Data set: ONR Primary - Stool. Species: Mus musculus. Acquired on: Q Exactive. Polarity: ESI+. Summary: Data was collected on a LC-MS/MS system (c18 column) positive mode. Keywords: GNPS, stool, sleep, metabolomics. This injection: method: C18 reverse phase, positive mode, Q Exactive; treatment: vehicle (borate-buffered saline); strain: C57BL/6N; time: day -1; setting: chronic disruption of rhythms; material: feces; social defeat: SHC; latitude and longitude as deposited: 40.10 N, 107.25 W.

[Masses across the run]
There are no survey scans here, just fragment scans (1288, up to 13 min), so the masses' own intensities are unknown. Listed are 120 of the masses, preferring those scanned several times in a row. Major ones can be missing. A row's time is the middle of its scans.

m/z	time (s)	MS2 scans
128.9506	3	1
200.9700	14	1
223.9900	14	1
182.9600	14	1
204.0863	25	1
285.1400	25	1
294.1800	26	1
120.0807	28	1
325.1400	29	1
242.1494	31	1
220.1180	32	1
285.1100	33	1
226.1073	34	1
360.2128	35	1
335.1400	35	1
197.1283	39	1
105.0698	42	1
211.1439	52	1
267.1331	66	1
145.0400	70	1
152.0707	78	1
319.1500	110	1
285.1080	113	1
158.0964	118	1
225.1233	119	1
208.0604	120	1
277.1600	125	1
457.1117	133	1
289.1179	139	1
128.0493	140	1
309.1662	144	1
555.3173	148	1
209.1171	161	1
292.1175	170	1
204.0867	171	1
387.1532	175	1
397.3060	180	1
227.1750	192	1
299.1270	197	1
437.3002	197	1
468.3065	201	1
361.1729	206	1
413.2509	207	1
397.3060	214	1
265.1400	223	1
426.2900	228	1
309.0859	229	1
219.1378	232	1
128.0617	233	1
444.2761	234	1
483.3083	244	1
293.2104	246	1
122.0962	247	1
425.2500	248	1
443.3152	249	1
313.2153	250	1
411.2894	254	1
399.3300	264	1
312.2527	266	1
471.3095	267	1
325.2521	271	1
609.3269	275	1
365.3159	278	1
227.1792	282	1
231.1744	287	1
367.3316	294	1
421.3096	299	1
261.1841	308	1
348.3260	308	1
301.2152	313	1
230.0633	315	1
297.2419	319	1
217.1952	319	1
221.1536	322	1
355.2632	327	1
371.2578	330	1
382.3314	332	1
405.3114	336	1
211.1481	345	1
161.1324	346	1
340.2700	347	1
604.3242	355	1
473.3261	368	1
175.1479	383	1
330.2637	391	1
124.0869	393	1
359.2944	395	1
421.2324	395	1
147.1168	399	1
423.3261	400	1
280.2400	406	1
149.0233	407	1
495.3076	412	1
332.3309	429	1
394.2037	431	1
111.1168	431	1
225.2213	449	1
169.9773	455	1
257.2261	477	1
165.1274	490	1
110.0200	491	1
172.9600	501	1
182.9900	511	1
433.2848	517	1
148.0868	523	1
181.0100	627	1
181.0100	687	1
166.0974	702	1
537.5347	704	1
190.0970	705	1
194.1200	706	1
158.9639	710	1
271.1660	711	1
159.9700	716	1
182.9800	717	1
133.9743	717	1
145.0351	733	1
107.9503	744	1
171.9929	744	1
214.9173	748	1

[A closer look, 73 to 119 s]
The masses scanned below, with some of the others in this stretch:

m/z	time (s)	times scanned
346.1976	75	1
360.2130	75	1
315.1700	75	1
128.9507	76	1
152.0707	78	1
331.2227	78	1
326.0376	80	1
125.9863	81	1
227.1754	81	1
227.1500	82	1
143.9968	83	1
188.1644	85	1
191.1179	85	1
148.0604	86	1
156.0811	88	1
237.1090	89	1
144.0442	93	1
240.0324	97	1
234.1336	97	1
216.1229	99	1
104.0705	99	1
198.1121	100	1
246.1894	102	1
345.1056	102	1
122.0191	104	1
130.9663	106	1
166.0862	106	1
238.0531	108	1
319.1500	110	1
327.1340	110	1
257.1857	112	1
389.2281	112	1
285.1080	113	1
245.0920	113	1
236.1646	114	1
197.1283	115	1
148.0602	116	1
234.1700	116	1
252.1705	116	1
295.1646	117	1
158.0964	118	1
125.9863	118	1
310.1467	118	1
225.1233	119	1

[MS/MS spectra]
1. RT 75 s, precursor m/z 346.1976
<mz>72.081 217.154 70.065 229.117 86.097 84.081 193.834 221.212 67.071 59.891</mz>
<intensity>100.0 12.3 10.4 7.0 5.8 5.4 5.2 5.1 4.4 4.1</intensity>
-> Ion C15H28N3O6+, likely [M+H]+ of C15H27N3O6; structure open. Likely class: Carboxylic acids and derivatives.
Fragment ions:
- 70.065 = C4H8N+
- 72.081 = C4H10N+
- 84.081 = C5H10N+
- 86.097 = C5H12N+
- 217.154 = C10H21N2O3+ (C5H7NO3 lost)

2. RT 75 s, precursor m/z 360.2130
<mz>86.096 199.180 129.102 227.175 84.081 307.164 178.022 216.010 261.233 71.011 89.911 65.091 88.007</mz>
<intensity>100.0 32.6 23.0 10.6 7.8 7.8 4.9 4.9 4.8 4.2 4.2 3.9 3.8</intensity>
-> Ion C16H30N3O6+, likely [M+H]+ of C16H29N3O6; structure open.
Fragment ions:
- 84.081 = C5H10N+
- 86.096 = C5H12N+
- 129.102 = C6H13N2O+
- 199.180 = C11H23N2O+ (C5H7NO5 lost)
- 227.175 = C12H23N2O2+ (C4H7NO4 lost)
Structure candidates for C16H29N3O6 [M+H]+, most likely first:
- Ile-Ile-Asp, CCC(C)C(N)C(=O)NC(C(=O)NC(CC(=O)O)C(=O)O)C(C)CC (11%)
- Ile-Leu-Asp, CCC(C)C(N)C(=O)NC(CC(C)C)C(=O)NC(CC(=O)O)C(=O)O (9%)
- Leu-Ile-Asp, CCC(C)C(NC(=O)C(N)CC(C)C)C(=O)NC(CC(=O)O)C(=O)O (8%)
- Leu-Leu-Asp, CC(C)CC(N)C(=O)NC(CC(C)C)C(=O)NC(CC(=O)O)C(=O)O (6%)
- none of these (66%)

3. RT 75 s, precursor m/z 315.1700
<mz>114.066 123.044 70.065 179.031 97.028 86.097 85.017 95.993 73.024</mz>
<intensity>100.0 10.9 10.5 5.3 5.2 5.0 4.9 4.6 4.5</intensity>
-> Small ions: 123.044 C7H7O2+, 114.066 C4H8N3O+, 97.028 C5H5O2+, 86.097 C5H12N+, 70.065 C4H8N+.

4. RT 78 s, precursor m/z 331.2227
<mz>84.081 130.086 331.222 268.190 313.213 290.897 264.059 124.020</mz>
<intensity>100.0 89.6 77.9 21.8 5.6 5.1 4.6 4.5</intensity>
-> Ion C16H31N2O5+, likely [M+H]+ of C16H30N2O5; structure open. Likely class: Carboxylic acids and derivatives.
Fragment ions:
- 84.081 = C5H10N+
- 130.086 = C6H12NO2+
- 313.213 = C16H29N2O4+ (H2O lost)
- 331.222 = C16H31N2O5+ precursor
Structure candidates for C16H30N2O5 [M+H]+, most likely first:
- NC(CCCCNC(=O)CCCCCCCCC(=O)O)C(=O)O (in silico) (12%)
- NCCCCC(NC(=O)CCCCCCCCC(=O)O)C(=O)O (in silico) (7%)
- none of these (81%)

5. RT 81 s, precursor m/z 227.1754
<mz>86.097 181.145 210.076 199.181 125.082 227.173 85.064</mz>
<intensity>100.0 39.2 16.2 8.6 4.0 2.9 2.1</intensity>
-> Best ion formula, uncertain: C12H23N2O2+.
Fragment ions:
- 86.097 = C5H12N+ (C7H11NO2 lost)
- 199.181 = C11H23N2O+ (CO lost)
- 227.173 = C12H23N2O2+ precursor
Structure candidates, most likely first:
- Cyclo(L-leucyl-leucyl), CC(C)CC1NC(=O)C(CC(C)C)NC1=O as [M+H]+ (9%)
- Leucylleucine, CC(C)CC(N)C(=O)NC(CC(C)C)C(=O)O as [M+H-H2O]+ (3%)
- 3-butan-2-yl-6-tert-butylpiperazine-2,5-dione, CCC(C)C1NC(=O)C(C(C)(C)C)NC1=O as [M+H]+ (3%)
- none of these (85%)

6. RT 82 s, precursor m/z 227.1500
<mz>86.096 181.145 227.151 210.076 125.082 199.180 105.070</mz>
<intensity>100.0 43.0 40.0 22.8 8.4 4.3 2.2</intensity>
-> Ion C10H19N4O2+, likely [M+H]+ of C10H18N4O2; structure open. Likely class: Carboxylic acids and derivatives.
Fragment ions:
- 86.096 = C5H12N+ (C5H7N3O2 lost)
- 125.082 = C5H9N4+ (C5H10O2 lost)
- 181.145 = C9H17N4+ (CH2O2 lost)
- 227.151 = C10H19N4O2+ precursor
Structure candidates for C10H18N4O2 [M+H]+, most likely first:
- CC(C)CC(NCc1cn(C)nn1)C(=O)O (32%)
- CC(C)CC(NCc1ncnn1C)C(=O)O (3%)
- none of these (65%)

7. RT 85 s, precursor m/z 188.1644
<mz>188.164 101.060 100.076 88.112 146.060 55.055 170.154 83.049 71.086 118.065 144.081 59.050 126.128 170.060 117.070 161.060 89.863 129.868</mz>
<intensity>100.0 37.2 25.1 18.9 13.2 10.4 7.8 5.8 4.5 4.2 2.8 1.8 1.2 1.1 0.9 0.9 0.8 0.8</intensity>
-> Ion C10H22NO2+, likely [M+H]+ of C10H21NO2; structure open.
Fragment ions:
- 55.055 = C4H7+ (C6H15NO2 lost)
- 59.050 = C3H7O+ (C7H15NO lost)
- 71.086 = C5H11+ (C5H11NO2 lost)
- 83.049 = C5H7O+
- 88.112 = C5H14N+ (C5H8O2 lost)
- 100.076 = C5H10NO+ (C5H12O lost)
- 101.060 = C5H9O2+ (C5H13N lost)
- 170.154 = C10H20NO+ (H2O lost)
- 188.164 = C10H22NO2+ precursor

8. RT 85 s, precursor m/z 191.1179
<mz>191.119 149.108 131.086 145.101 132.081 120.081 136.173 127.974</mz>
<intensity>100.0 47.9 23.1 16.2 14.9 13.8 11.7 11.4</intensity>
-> Ion C11H15N2O+, likely [M+H]+ of C11H14N2O; structure open.
Fragment ions:
- 120.081 = C8H10N+ (C3H5NO lost)
- 131.086 = C10H11+ (CH4N2O lost)
- 132.081 = C9H10N+ (C2H5NO lost)
- 149.108 = C9H13N2+ (C2H2O lost)
- 191.119 = C11H15N2O+ precursor
Structure candidates for C11H14N2O [M+H]+, most likely first:
- 1-(8-amino-3,4-dihydro-1H-isoquinolin-2-yl)ethanone, CC(=O)N1CCc2cccc(N)c2C1 (9%)
- 1-(7-amino-3,4-dihydro-1H-isoquinolin-2-yl)ethanone, CC(=O)N1CCc2ccc(N)cc2C1 (4%)
- 1-(5-amino-3,4-dihydro-1H-isoquinolin-2-yl)ethanone, CC(=O)N1CCc2c(N)cccc2C1 (4%)
- none of these (83%)

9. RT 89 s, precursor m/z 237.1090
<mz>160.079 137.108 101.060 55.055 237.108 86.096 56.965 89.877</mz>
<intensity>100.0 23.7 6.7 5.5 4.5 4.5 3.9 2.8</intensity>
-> Formula candidates: C9H21N2OS2+, score 0.64. The first would be C9H20N2OS2 as [M+H]+. If C9H21N2OS2+: fragments: 160.079 C7H14NOS+, 137.108 C8H13N2+, 86.096 C5H12N+, 55.055 C4H7+.

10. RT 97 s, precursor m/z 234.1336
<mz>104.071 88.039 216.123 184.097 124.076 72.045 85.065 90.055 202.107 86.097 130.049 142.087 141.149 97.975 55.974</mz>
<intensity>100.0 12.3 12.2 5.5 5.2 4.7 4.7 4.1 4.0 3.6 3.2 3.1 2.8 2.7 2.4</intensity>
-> [M+H]+ of C10H19NO5; best candidate, uncertain: Methyl pantothenate, COC(=O)CCNC(=O)C(O)C(C)(C)CO. Likely class: Carboxylic acids and derivatives.
Fragment ions:
- 72.045 = C3H6NO+ (C7H14O4 lost)
- 85.065 = C5H9O+ (C5H11NO4 lost)
- 88.039 = C3H6NO2+ (C7H14O3 lost)
- 90.055 = C3H8NO2+ (C7H12O3 lost)
- 104.071 = C4H10NO2+ (C6H10O3 lost)
- 124.076 = C7H10NO+
- 184.097 = C9H14NO3+
- 202.107 = C9H16NO4+ (CH4O lost)
- 216.123 = C10H18NO4+ (H2O lost)
Structure candidates for C10H19NO5 [M+H]+, most likely first:
- Methyl pantothenate, COC(=O)CCNC(=O)C(O)C(C)(C)CO (63%)
- none of these (37%)

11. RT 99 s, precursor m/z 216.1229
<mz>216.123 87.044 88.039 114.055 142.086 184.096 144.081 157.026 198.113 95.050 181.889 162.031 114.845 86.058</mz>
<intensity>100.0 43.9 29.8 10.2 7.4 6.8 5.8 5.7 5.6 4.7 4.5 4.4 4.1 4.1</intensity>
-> Elutes with scan 10, and the two masses fit one molecule, C10H19NO5, as [M+H]+ there and [M+H-H2O]+ here. So this ion is probably C10H18NO4+.
Fragment ions:
- 87.044 = C4H7O2+ (C6H11NO2 lost)
- 88.039 = C3H6NO2+ (C7H12O2 lost)
- 95.050 = C6H7O+ (C4H11NO3 lost)
- 114.055 = C5H8NO2+ (C5H10O2 lost)
- 142.086 = C7H12NO2+ (C3H6O2 lost)
- 144.081 = C10H10N+
- 184.096 = C9H14NO3+ (CH4O lost)
- 198.113 = C10H16NO3+ (H2O lost)
- 216.123 = C10H18NO4+ precursor

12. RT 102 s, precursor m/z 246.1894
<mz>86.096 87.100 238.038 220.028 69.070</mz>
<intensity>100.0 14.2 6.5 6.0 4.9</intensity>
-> Ion C12H25N2O3+, likely [M+H]+ of C12H24N2O3; structure open. Likely class: Carboxylic acids and derivatives. What was isolated is the M+1 isotope of that ion.

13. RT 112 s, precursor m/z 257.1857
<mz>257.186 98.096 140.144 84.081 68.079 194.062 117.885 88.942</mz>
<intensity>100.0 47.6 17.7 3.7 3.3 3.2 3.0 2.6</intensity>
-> Ion C13H25N2O3+, likely [M+H]+ of C13H24N2O3; structure open.
Fragment ions:
- 84.081 = C5H10N+ (C8H15NO3 lost)
- 98.096 = C6H12N+ (C7H13NO3 lost)
- 140.144 = C9H18N+ (C4H7NO3 lost)
- 257.186 = C13H25N2O3+ precursor

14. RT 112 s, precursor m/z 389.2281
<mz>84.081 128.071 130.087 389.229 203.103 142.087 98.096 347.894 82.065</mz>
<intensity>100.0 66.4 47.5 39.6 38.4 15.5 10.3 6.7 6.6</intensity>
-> Ion C18H33N2O7+, likely [M+H]+ of C18H32N2O7; structure open.
Fragment ions:
- 82.065 = C5H8N+
- 84.081 = C5H10N+
- 98.096 = C6H12N+
- 128.071 = C6H10NO2+
- 130.087 = C6H12NO2+
- 142.087 = C7H12NO2+
- 203.103 = C8H15N2O4+ (C10H18O3 lost)
- 389.229 = C18H33N2O7+ precursor

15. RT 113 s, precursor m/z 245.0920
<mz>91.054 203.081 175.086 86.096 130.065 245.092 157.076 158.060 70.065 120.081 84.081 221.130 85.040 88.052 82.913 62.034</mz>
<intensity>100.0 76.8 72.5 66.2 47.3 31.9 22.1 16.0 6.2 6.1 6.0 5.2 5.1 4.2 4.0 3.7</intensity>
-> Ion C13H13N2O3+, likely [M+H]+ of C13H12N2O3; structure open.
Fragment ions:
- 70.065 = C4H8N+ (C9H5NO3 lost)
- 85.040 = C3H5N2O+ (C10H8O2 lost)
- 91.054 = C7H7+ (C6H6N2O3 lost)
- 120.081 = C8H10N+ (C5H3NO3 lost)
- 130.065 = C9H8N+ (C4H5NO3 lost)
- 157.076 = C10H9N2+ (C3H4O3 lost)
- 158.060 = C10H8NO+ (C3H5NO2 lost)
- 175.086 = C10H11N2O+ (C3H2O2 lost)
- 203.081 = C11H11N2O2+ (C2H2O lost)
- 245.092 = C13H13N2O3+ precursor
Structure candidates for C13H12N2O3 [M+H]+, most likely first:
- 1-acetyl-3-benzylidenepiperazine-2,5-dione, CC(=O)N1CC(=O)NC(=Cc2ccccc2)C1=O (48%)
- none of these (52%)

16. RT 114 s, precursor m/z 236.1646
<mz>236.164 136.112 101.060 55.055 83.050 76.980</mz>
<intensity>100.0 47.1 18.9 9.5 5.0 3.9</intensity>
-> The ion is C14H22NO2+.
Fragment ions:
- 55.055 = C4H7+ (C10H15NO2 lost)
- 83.050 = C5H7O+ (C9H15NO lost)
- 101.060 = C5H9O2+ (C9H13N lost)
- 136.112 = C9H14N+ (C5H8O2 lost)
- 236.164 = C14H22NO2+ precursor

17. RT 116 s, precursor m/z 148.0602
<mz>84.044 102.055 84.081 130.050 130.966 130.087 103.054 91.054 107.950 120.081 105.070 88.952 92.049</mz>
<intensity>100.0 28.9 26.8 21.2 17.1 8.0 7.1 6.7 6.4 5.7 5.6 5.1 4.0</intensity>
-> [M+H]+ of C5H9NO4, probably glutamic acid, NC(CCC(=O)O)C(=O)O.
Fragment ions:
- 84.044 = C4H6NO+ (CH2O2 + H2O lost)
- 102.055 = C4H8NO2+ (CH2O2 lost)
- 130.050 = C5H8NO3+ (H2O lost)
Structure candidates for C5H9NO4 [M+H]+, most likely first:
- glutamic acid, NC(CCC(=O)O)C(=O)O (90%)
- none of these (10%)

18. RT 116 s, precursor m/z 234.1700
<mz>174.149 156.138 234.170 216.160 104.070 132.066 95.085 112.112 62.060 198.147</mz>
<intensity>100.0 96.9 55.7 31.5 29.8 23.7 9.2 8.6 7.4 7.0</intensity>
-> Ion C11H24NO4+, likely [M+H]+ of C11H23NO4; structure open.
Fragment ions:
- 62.060 = C2H8NO+ (C9H16O3 lost)
- 95.085 = C7H11+
- 104.070 = C4H10NO2+ (C7H14O2 lost)
- 112.112 = C7H14N+ (C4H10O4 lost)
- 132.066 = C5H10NO3+ (C6H14O lost)
- 156.138 = C9H18NO+ (C2H6O3 lost)
- 174.149 = C9H20NO2+ (C2H4O2 lost)
- 216.160 = C11H22NO3+ (H2O lost)
- 234.170 = C11H24NO4+ precursor
Structure candidates for C11H23NO4 [M+H]+, most likely first:
- CCCCCC(O)C(CC(=O)O)NCCO (in silico) (10%)
- none of these (90%)

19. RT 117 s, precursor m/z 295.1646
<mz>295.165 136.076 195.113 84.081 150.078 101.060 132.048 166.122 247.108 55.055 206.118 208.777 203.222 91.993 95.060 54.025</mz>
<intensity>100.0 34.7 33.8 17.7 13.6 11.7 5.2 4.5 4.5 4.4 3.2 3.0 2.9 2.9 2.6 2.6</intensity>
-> The ion is C15H23N2O4+.
Fragment ions:
- 55.055 = C4H7+
- 84.081 = C5H10N+
- 95.060 = C5H7N2+
- 101.060 = C5H9O2+ (C10H14N2O2 lost)
- 136.076 = C8H10NO+ (C7H13NO3 lost)
- 166.122 = C10H16NO+ (C5H7NO3 lost)
- 195.113 = C10H15N2O2+ (C5H8O2 lost)
- 206.118 = C12H16NO2+ (C3H7NO2 lost)
- 247.108 = C13H15N2O3+
- 295.165 = C15H23N2O4+ precursor
Structure candidates for C15H22N2O4 [M+H]+, most likely first:
- 2-(6-aminohexanoylamino)-3-(4-hydroxyphenyl)propanoic acid, NCCCCCC(=O)NC(Cc1ccc(O)cc1)C(=O)O (13%)
- none of these (87%)

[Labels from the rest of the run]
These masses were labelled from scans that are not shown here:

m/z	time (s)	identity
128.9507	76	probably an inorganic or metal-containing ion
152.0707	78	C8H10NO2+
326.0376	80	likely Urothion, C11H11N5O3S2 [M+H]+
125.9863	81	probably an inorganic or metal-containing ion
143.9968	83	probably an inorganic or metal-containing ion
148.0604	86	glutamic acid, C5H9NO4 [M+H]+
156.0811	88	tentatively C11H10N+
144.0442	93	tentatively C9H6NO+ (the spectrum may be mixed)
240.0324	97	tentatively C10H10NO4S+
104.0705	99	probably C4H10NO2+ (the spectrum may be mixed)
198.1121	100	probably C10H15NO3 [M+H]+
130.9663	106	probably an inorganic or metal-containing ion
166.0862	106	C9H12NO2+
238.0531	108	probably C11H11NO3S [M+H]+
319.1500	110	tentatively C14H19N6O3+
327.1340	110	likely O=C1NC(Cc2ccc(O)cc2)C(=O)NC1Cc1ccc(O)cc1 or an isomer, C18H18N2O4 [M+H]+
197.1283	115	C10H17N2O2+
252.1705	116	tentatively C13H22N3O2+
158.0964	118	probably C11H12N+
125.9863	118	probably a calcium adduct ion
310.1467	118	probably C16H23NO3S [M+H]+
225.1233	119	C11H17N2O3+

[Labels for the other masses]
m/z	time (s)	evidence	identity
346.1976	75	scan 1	probably C15H27N3O6 [M+H]+
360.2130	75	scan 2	probably C16H29N3O6 [M+H]+
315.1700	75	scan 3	not assigned
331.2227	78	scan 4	probably C16H30N2O5 [M+H]+
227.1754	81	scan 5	tentatively C12H23N2O2+
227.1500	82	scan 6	probably C10H18N4O2 [M+H]+
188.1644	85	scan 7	probably C10H21NO2 [M+H]+
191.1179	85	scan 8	probably C11H14N2O [M+H]+
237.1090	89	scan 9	not assigned
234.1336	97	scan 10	tentatively Methyl pantothenate, C10H19NO5 [M+H]+
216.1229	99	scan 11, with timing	probably [M+H-H2O]+ of the molecule that gives 234.1336 (tentatively Methyl pantothenate)
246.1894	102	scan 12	perhaps an isotope peak of C12H25N2O3+
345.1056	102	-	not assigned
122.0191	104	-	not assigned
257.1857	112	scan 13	probably C13H24N2O3 [M+H]+
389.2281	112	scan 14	probably C18H32N2O7 [M+H]+
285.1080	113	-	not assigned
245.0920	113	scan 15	probably C13H12N2O3 [M+H]+
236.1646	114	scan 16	C14H22NO2+
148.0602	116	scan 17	likely glutamic acid, C5H9NO4 [M+H]+
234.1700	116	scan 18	probably C11H23NO4 [M+H]+
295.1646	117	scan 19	C15H23N2O4+

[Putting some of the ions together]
- At 97 s, 2 masses probably come from one molecule, tentatively Methyl pantothenate (C10H19NO5): 234.1336 [M+H]+ and 216.1229 [M+H-H2O]+.